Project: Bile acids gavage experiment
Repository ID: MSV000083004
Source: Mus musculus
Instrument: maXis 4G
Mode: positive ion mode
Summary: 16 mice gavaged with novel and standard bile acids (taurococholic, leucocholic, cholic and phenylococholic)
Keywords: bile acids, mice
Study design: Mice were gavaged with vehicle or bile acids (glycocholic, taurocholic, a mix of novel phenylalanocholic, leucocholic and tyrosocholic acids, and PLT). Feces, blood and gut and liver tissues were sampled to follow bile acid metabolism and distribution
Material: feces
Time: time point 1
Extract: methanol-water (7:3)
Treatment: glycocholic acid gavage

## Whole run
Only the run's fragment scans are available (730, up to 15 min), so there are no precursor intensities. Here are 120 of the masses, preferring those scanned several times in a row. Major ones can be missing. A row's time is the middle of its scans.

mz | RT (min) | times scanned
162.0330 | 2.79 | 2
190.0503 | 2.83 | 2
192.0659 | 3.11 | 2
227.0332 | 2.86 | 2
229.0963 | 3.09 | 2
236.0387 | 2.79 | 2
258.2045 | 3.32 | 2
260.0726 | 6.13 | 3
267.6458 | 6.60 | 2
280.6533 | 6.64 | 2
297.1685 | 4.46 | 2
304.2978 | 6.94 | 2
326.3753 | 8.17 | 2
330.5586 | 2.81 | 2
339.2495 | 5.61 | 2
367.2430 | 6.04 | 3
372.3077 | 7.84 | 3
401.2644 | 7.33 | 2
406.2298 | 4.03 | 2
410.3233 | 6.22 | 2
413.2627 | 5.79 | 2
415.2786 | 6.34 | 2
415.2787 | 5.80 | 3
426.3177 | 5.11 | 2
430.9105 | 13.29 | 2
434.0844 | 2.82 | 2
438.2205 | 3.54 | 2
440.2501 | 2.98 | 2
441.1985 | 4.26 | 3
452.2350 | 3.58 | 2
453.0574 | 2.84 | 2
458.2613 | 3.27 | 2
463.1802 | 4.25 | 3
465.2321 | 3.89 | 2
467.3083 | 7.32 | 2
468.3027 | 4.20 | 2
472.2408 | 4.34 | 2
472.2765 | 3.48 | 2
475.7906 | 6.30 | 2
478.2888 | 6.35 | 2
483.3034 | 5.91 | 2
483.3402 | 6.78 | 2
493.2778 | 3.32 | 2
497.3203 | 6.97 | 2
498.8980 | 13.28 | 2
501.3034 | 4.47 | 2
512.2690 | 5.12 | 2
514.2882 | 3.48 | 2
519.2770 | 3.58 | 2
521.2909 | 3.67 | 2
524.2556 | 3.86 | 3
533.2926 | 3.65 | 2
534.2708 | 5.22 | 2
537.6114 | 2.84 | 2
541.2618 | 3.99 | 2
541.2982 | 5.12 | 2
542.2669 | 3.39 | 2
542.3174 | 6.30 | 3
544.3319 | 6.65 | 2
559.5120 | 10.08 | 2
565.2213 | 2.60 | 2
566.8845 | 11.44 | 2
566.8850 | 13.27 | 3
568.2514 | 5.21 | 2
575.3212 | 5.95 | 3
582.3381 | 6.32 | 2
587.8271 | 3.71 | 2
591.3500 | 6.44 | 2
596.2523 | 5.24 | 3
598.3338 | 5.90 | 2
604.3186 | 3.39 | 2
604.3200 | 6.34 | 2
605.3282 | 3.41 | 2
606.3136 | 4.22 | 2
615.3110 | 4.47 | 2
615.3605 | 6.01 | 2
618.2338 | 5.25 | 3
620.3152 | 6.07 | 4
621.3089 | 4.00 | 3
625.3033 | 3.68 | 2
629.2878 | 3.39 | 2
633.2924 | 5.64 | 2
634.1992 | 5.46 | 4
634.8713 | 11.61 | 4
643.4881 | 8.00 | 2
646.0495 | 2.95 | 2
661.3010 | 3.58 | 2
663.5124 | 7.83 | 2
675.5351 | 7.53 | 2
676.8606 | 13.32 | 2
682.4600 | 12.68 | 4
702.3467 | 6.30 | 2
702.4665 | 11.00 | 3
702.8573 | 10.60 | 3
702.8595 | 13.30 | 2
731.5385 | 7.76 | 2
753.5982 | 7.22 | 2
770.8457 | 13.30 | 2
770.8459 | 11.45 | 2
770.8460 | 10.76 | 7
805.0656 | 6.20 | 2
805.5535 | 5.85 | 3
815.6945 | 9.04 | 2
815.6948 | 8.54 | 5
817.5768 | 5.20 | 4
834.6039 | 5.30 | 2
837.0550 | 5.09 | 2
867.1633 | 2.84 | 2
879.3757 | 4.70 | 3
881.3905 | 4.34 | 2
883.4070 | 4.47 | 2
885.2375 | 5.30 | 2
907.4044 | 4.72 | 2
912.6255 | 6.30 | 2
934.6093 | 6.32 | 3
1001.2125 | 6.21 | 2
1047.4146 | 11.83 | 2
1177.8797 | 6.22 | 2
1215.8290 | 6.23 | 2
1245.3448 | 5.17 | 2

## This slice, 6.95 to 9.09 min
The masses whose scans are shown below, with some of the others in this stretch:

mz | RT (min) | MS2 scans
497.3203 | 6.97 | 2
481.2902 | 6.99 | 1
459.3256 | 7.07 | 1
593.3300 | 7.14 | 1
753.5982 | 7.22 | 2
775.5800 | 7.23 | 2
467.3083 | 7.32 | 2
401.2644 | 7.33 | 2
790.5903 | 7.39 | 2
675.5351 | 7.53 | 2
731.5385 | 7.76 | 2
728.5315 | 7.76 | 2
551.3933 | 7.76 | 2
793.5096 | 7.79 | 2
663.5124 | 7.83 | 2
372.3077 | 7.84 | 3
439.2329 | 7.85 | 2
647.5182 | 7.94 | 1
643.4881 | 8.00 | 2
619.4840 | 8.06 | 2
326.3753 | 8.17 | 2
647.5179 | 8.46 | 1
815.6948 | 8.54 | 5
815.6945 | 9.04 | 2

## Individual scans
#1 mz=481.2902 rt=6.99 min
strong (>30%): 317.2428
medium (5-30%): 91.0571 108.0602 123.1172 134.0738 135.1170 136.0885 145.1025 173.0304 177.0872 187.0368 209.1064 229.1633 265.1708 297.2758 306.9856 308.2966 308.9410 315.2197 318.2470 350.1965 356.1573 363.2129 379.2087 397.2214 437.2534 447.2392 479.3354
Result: By mass alone: 145.1025 C11H13+, 135.1170 C10H15+, 123.1172 C9H15+. Formula: undetermined. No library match.

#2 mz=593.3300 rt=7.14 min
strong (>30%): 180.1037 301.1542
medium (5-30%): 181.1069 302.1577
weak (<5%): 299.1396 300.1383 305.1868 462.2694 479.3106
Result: Composition C33H45N4O6+; not identified further. Confidence 1.00. Class: Tetrapyrroles and derivatives.

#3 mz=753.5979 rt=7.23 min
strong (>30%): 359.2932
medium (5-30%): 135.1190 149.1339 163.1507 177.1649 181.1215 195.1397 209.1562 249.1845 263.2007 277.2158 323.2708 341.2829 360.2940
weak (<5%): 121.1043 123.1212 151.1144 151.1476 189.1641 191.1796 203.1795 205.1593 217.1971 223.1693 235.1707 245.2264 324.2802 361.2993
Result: Composition C48H81O6+; not identified further. Confidence 1.00. Class: Steroids and steroid derivatives.

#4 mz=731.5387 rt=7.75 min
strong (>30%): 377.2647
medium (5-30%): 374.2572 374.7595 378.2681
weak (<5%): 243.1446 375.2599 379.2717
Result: Composition C42H76NaO8+; not identified further. Confidence 0.99.

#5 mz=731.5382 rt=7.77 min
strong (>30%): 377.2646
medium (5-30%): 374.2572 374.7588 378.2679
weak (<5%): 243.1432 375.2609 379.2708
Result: Composition C42H76NaO8+; not identified further. Confidence 0.99.

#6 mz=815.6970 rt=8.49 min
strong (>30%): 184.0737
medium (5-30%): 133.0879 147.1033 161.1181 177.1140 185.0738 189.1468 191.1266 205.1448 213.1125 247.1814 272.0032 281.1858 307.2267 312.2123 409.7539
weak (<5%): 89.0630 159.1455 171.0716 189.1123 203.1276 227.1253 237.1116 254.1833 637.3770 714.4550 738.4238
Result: sphingomyelin; SM 42:1;O2; C47H95N2O6P; [M+H]+.

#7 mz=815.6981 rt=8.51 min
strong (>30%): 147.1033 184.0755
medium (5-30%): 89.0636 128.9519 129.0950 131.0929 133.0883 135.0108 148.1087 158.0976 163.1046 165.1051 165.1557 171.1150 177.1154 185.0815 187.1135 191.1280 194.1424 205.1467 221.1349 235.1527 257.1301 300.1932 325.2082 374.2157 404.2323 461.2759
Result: Level 3: SM 42:1;O2 | C47H95N2O6P | [M+H]+.

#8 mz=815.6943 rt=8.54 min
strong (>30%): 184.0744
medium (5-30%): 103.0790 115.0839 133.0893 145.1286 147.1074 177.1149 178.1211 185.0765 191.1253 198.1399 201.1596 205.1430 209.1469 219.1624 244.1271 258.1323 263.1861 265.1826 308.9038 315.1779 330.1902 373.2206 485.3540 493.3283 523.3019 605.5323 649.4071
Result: sphingomyelin; SM 42:1;O2; C47H95N2O6P; [M+H]+.

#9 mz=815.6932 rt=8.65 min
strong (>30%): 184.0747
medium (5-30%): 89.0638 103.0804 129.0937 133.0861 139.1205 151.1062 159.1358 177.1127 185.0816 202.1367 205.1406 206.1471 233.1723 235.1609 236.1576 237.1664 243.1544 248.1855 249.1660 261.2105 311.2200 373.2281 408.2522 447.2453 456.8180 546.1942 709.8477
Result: SM 42:1;O2, C47H95N2O6P, [M+H]+; sphingomyelin by its class-specific fragments.

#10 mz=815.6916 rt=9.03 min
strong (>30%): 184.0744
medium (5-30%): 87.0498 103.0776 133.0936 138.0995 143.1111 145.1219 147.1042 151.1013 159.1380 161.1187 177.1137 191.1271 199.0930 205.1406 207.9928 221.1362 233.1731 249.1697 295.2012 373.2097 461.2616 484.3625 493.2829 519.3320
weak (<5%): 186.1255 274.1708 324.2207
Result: SM 42:1;O2, C47H95N2O6P, [M+H]+; sphingomyelin by its class-specific fragments.

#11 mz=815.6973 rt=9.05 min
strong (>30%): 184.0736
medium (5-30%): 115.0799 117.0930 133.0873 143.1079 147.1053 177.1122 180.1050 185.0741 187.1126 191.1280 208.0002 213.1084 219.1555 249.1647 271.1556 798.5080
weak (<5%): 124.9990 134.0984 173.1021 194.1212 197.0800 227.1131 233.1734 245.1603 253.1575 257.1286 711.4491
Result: Level 3: SM 42:1;O2 | C47H95N2O6P | [M+H]+.

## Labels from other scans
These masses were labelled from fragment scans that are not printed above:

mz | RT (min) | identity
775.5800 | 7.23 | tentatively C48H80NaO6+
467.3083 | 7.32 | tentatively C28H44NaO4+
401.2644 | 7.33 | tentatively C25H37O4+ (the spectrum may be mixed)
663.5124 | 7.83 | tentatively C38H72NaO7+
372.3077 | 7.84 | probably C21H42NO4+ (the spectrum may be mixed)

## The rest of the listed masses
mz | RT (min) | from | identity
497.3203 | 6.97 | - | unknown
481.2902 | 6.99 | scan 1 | unknown
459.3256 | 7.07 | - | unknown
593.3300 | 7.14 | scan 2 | C33H45N4O6+
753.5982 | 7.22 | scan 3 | C48H81O6+
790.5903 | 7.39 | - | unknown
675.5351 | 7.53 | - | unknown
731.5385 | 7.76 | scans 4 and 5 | C42H76NaO8+
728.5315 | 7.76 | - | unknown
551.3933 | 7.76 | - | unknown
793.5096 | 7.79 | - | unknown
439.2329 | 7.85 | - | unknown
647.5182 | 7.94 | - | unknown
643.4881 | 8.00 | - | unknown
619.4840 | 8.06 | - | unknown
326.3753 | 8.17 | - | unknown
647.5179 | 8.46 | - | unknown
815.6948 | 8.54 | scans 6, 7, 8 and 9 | SM 42:1;O2, C47H95N2O6P [M+H]+
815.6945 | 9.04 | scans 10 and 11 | SM 42:1;O2, C47H95N2O6P [M+H]+